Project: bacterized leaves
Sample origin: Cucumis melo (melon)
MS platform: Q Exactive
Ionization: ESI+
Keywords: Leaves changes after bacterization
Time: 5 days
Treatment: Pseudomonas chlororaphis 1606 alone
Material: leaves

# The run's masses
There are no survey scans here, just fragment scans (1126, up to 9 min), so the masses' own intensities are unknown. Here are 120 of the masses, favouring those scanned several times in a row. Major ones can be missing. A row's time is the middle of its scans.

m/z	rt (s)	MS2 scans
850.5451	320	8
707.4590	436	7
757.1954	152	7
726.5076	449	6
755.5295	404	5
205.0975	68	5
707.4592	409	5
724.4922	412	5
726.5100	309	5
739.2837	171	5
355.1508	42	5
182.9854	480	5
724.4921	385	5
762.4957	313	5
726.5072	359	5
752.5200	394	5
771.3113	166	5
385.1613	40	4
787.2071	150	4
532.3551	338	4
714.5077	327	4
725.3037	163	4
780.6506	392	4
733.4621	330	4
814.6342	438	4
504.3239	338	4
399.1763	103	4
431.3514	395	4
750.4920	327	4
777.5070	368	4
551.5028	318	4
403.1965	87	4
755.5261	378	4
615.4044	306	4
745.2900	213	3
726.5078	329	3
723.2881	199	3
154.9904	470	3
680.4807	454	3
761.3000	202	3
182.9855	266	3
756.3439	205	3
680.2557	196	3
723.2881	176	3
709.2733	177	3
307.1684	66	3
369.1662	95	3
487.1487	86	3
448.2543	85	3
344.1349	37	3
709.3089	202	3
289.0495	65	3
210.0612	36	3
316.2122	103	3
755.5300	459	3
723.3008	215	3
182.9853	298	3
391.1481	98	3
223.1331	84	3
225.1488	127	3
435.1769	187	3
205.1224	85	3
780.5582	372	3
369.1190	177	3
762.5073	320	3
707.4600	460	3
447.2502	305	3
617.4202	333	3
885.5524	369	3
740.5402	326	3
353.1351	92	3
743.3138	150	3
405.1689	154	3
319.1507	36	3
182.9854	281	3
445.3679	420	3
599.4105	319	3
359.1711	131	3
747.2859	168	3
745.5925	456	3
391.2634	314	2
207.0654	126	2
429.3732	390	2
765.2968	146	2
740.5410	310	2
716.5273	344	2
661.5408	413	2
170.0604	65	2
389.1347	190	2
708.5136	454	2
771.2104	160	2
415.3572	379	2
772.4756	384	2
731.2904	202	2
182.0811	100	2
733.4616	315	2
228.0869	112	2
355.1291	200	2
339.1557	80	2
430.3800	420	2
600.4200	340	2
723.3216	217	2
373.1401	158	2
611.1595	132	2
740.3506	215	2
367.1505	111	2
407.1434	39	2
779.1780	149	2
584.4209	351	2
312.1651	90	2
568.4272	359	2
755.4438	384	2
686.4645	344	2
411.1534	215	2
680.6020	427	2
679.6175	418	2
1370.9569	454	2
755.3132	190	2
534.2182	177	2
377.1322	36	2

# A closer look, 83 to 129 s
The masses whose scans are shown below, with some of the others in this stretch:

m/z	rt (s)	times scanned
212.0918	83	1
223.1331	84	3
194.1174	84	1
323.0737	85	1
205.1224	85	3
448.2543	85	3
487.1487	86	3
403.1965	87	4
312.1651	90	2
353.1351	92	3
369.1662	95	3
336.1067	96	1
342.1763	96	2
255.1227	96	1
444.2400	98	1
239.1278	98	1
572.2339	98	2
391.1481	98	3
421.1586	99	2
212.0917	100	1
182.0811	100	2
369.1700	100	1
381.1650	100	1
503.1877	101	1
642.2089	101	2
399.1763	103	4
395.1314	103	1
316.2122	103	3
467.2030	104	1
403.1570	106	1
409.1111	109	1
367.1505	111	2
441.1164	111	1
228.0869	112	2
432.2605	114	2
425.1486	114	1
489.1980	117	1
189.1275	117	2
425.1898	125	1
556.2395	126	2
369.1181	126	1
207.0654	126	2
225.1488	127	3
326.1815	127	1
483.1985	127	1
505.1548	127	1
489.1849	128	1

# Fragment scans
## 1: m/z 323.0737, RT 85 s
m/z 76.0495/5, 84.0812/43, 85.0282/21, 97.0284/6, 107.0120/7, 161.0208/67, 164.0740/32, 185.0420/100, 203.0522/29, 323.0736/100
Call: Losses from the precursor: C6H10O5 to 161.0208. Low-mass fragments fit 97.0284 C5H5O2+, 85.0282 C4H5O2+, 84.0812 C5H10N+. Possible markers: 84.0812 (lysine or pipecolate immonium).

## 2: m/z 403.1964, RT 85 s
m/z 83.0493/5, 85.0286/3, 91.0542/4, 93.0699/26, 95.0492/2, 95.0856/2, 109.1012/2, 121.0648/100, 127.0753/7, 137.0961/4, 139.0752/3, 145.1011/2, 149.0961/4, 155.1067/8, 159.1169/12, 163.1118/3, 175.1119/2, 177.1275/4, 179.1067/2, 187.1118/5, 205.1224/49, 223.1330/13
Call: C19H31O9+; most likely C19H30O9 as [M+H]+. No structure assigned.
Assigned peaks:
223.1330 = C13H19O3+ (loss of C6H12O6)
205.1224 = C13H17O2+ (loss of C6H14O7)
187.1118 = C13H15O+
177.1275 = C12H17O+
159.1169 = C12H15+
155.1067 = C9H15O2+
127.0753 = C7H11O2+
121.0648 = C8H9O+
93.0699 = C7H9+
83.0493 = C5H7O+

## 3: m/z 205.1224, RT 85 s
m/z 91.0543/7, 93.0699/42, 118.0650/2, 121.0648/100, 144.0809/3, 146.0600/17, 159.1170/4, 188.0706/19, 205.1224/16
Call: Ion formula C13H17O2+; adduct and structure open. This scan alone may not settle the call.
Assigned peaks:
205.1224 = C13H17O2+ precursor
159.1170 = C12H15+ (loss of CH2O2)
121.0648 = C8H9O+ (loss of C5H8O)
93.0699 = C7H9+ (loss of C6H8O2)
91.0543 = C7H7+ (loss of C6H10O2)

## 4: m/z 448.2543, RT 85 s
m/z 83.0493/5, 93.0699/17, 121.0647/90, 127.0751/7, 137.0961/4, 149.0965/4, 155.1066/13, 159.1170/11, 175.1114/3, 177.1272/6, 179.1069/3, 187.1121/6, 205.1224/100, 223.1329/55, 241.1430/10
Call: Best ion formula, uncertain: C21H38NO9+.
Assigned peaks:
241.1430 = C13H21O4+
223.1329 = C13H19O3+
205.1224 = C13H17O2+
187.1121 = C13H15O+
177.1272 = C12H17O+
159.1170 = C12H15+
155.1066 = C9H15O2+
137.0961 = C9H13O+
127.0751 = C7H11O2+
121.0647 = C8H9O+
93.0699 = C7H9+
83.0493 = C5H7O+

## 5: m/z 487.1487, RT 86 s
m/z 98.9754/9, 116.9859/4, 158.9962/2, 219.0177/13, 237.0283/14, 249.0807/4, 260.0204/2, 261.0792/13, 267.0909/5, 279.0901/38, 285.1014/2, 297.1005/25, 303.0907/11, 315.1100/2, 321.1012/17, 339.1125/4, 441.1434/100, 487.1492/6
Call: Losses from the precursor: CH2O2 to 441.1434. Candidate ion formulas, none certain: C19H27N4O9S+ 0.08.

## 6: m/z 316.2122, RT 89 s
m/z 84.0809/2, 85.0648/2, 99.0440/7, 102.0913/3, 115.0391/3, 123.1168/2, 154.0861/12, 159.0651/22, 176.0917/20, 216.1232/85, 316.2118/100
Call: Tentatively COC(=O)CCC(=O)OCCN1C(C)(C)CC(O)CC1(C)C (C16H29NO5, [M+H]+).
Assigned peaks:
316.2118 = C16H30NO5+ precursor
216.1232 = C10H18NO4+ (loss of C6H12O)
176.0917 = C7H14NO4+ (loss of C9H16O)
159.0651 = C7H11O4+ (loss of C9H19NO)
154.0861 = C8H12NO2+ (loss of C8H18O3)
99.0440 = C5H7O2+
Ranked candidates for C16H29NO5 [M+H]+:
COC(=O)CCC(=O)OCCN1C(C)(C)CC(O)CC1(C)C: 0.65
C=C(CC(=O)OC)OOCCN1C(C)(C)CC(O)CC1(C)C: 0.06
COC(=O)CCC(=O)OCCN1C(C)(C)CCC(O)C1(C)C: 0.03
not listed: 0.26

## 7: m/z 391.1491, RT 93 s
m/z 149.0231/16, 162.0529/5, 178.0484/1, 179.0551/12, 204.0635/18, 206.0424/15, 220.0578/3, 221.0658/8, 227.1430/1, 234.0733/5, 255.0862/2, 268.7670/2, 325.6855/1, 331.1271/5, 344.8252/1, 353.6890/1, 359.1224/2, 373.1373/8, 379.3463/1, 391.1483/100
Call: Losses from the precursor: H2O to 373.1373, C2H4O2 to 331.1271. Candidate ion formulas, none certain: C15H29NaO8P+ 0.37.

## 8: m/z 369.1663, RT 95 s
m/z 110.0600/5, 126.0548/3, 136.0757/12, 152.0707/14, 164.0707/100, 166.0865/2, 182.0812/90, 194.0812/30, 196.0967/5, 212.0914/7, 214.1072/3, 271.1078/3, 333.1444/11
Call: Best ion formula, uncertain: C17H25N2O7+. Another ion of the same compound would help confirm this.
Assigned peaks:
333.1444 = C17H21N2O5+ (loss of 2 H2O)
212.0914 = C10H14NO4+ (loss of C7H11NO3)
196.0967 = C10H14NO3+ (loss of C7H11NO4)
194.0812 = C10H12NO3+ (loss of C7H13NO4)
182.0812 = C9H12NO3+ (loss of C8H13NO4)
164.0707 = C9H10NO2+
152.0707 = C8H10NO2+
136.0757 = C8H10NO+
110.0600 = C6H8NO+

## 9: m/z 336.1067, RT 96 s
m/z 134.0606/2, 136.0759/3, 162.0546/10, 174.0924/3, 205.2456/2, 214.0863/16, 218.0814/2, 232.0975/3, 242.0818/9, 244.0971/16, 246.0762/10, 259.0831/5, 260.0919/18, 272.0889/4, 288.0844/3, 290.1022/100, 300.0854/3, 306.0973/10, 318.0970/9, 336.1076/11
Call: C16H18NO7+; most likely C16H17NO7 as [M+H]+. No structure assigned.
Assigned peaks:
336.1076 = C16H18NO7+ precursor
318.0970 = C16H16NO6+ (loss of H2O)
306.0973 = C15H16NO6+ (loss of CH2O)
290.1022 = C15H16NO5+ (loss of CH2O2)
260.0919 = C14H14NO4+ (loss of C2H4O3)
246.0762 = C13H12NO4+ (loss of C3H6O3)
244.0971 = C14H14NO3+ (loss of C2H4O4)
242.0818 = C14H12NO3+ (loss of C2H6O4)
214.0863 = C13H12NO2+ (loss of C3H6O5)
162.0546 = C9H8NO2+ (loss of C7H10O5)
Ranked candidates for C16H17NO7 [M+H]+:
Salfredin A7, CC(C(=O)O)C1Cc2c(cc3c(c2O)CN(C(C)C(=O)O)C3=O)O1: 0.13
CCN1C(=O)c2c(cc3c(c2O)OCO3)C2=CC(O)C(O)C(O)C21: 0.03
not listed: 0.84

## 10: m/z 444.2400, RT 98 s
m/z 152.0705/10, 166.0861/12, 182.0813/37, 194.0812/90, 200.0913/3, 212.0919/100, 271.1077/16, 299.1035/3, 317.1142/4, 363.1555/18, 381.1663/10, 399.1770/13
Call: Candidate ion formulas, none certain: C22H38NO6S+ 0.14; C25H34NO6+ 0.08.

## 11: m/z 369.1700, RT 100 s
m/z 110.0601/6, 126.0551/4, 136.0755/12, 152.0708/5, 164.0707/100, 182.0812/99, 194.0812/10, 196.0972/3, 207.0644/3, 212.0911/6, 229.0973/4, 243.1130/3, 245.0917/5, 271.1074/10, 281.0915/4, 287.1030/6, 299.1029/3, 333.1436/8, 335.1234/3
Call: Low-mass fragments fit 152.0708 C8H10NO2+, 110.0601 C6H8NO+.

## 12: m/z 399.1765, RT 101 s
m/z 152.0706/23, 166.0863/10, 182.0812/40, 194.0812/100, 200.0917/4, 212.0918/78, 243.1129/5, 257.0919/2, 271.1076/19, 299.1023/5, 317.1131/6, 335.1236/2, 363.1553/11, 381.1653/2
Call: Best ion formula, uncertain: C18H27N2O8+.
Assigned peaks:
363.1553 = C18H23N2O6+ (loss of 2 H2O)
317.1131 = C16H17N2O5+
299.1023 = C16H15N2O4+
271.1076 = C15H15N2O3+
212.0918 = C10H14NO4+ (loss of C8H13NO4)
200.0917 = C9H14NO4+ (loss of C9H13NO4)
194.0812 = C10H12NO3+
182.0812 = C9H12NO3+
166.0863 = C9H12NO2+
152.0706 = C8H10NO2+

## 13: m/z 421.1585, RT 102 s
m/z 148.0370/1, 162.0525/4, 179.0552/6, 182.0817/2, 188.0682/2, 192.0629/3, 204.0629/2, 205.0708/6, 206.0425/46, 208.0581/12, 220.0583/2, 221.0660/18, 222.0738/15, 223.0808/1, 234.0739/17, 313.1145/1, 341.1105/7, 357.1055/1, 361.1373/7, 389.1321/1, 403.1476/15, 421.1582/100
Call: Best ion formula, uncertain: C18H26N2NaO8+.
Assigned peaks:
421.1582 = C18H26N2NaO8+ precursor
403.1476 = C18H24N2NaO7+ (loss of H2O)
361.1373 = C16H22N2NaO6+ (loss of C2H4O2)
234.0739 = C10H13NNaO4+ (loss of C8H13NO4)
222.0738 = C9H13NNaO4+ (loss of C9H13NO4)
221.0660 = C8H13O7+
220.0583 = C9H11NNaO4+
208.0581 = C8H11NNaO4+
206.0425 = C8H9NNaO4+
205.0708 = C8H13O6+
192.0629 = C8H11NNaO3+
179.0552 = C6H11O6+
162.0525 = C7H9NNaO2+

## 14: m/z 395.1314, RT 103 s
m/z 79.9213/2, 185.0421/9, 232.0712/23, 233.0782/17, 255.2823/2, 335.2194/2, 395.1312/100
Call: [M+Na]+ of C17H24O9; probably Syringin, COc1cc(C=CCO)cc(OC)c1OC1OC(CO)C(O)C(O)C1O or a near isomer. Class: Organooxygen compounds.
Assigned peaks:
395.1312 = C17H24NaO9+ precursor
233.0782 = C11H14NaO4+ (loss of C6H10O5)
232.0712 = C11H13NaO4+•
185.0421 = C6H10NaO5+

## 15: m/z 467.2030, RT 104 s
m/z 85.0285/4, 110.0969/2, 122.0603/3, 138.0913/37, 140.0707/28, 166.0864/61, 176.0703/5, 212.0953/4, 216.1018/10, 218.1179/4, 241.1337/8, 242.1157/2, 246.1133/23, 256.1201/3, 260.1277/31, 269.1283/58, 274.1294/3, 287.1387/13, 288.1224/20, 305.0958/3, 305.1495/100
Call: Best ion formula, uncertain: C22H31N2O9+.
Assigned peaks:
305.1495 = C16H21N2O4+ (loss of C6H10O5)
288.1224 = C16H18NO4+ (loss of C6H13NO5)
287.1387 = C16H19N2O3+ (loss of C6H12O6)
269.1283 = C16H17N2O2+ (loss of C6H14O7)
260.1277 = C15H18NO3+
246.1133 = C14H16NO3+
241.1337 = C15H17N2O+
218.1179 = C13H16NO2+
216.1018 = C13H14NO2+
176.0703 = C10H10NO2+
166.0864 = C9H12NO2+
140.0707 = C7H10NO2+
138.0913 = C8H12NO+

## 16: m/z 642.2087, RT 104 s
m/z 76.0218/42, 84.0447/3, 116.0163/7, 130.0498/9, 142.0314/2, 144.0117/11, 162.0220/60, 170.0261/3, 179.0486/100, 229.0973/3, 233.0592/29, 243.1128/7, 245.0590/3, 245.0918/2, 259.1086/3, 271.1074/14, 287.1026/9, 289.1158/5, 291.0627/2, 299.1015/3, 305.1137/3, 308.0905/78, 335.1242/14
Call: Best ion formula, uncertain: C26H36N5O12S+. Class: Carboxylic acids and derivatives.
Assigned peaks:
162.0220 = C5H8NO3S+
144.0117 = C5H6NO2S+
130.0498 = C5H8NO3+
116.0163 = C4H6NOS+
76.0218 = C2H6NS+

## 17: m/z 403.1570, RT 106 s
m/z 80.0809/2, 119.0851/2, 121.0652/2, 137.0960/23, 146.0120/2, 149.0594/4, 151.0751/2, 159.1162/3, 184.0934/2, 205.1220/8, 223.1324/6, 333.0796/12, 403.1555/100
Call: [M+Na]+ of C16H28O10; a weak lead is C=C(C)CCOC1OC(COC2OCC(O)C(O)C2O)C(O)C(O)C1O or something close to it. Class: Fatty Acyls. Another ion of the same compound would help confirm this.
Assigned peaks:
403.1555 = C16H28NaO10+ precursor
333.0796 = C11H18NaO10+ (loss of C5H10)
223.1324 = C13H19O3+
205.1220 = C13H17O2+
159.1162 = C12H15+
151.0751 = C9H11O2+
149.0594 = C9H9O2+
137.0960 = C9H13O+
121.0652 = C8H9O+
119.0851 = C9H11+

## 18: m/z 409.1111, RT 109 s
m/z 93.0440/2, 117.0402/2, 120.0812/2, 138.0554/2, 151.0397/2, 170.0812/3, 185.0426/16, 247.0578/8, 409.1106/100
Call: Losses from the precursor: C6H10O5 to 247.0578. Low-mass fragments fit 170.0812 C8H12NO3+, 138.0554 C7H8NO2+, 120.0812 C8H10N+, 93.0440 C5H5N2+. Candidate ion formulas, none certain: C15H17N6O8+ 0.24.

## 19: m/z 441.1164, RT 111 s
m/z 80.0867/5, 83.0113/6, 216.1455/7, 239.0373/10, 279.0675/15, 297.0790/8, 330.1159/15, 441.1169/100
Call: Best ion formula, uncertain: C21H22NaO9+. This scan alone may not settle the call.

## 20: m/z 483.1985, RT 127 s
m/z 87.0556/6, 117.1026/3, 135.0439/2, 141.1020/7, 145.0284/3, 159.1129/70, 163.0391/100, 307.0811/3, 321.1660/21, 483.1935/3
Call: Low-mass fragments fit 159.1129 C7H15N2O2+, 87.0556 C3H7N2O+. Candidate ion formulas, none certain: C22H31N2O10+ 0.26.

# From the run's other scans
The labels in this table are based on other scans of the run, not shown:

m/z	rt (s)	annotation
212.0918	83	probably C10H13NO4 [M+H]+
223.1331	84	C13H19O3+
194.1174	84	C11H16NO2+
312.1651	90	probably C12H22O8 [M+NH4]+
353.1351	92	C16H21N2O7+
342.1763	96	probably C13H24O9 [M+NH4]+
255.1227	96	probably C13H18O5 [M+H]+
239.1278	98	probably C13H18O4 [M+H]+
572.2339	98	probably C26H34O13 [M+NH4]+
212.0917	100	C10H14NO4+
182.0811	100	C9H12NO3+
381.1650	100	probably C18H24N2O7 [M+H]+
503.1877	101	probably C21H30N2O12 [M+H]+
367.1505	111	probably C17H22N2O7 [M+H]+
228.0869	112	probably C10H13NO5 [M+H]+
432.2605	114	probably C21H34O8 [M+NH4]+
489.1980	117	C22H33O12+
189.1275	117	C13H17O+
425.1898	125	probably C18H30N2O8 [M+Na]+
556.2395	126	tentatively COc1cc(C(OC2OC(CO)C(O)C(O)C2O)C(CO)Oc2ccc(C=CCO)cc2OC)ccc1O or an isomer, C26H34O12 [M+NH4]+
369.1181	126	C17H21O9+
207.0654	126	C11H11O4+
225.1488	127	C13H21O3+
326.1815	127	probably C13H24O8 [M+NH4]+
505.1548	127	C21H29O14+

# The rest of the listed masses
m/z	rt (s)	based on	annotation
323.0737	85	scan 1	unknown
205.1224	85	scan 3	probably C13H17O2+
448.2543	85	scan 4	tentatively C21H38NO9+
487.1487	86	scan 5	unknown
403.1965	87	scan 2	probably C19H30O9 [M+H]+
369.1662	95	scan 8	tentatively C17H25N2O7+
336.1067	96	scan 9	probably C16H17NO7 [M+H]+
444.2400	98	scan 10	unknown
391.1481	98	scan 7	unknown
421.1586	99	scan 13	tentatively C18H26N2NaO8+
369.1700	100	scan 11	unknown
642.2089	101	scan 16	tentatively C26H36N5O12S+
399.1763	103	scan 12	tentatively C18H27N2O8+
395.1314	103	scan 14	likely Syringin or an isomer, C17H24O9 [M+Na]+
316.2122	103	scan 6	tentatively COC(=O)CCC(=O)OCCN1C(C)(C)CC(O)CC1(C)C, C16H29NO5 [M+H]+, usually a lab contaminant
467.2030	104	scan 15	tentatively C22H31N2O9+
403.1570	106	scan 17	tentatively C=C(C)CCOC1OC(COC2OCC(O)C(O)C2O)C(O)C(O)C1O or an isomer, C16H28O10 [M+Na]+
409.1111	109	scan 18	unknown
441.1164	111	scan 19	tentatively C21H22NaO9+
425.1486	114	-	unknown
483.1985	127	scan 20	unknown
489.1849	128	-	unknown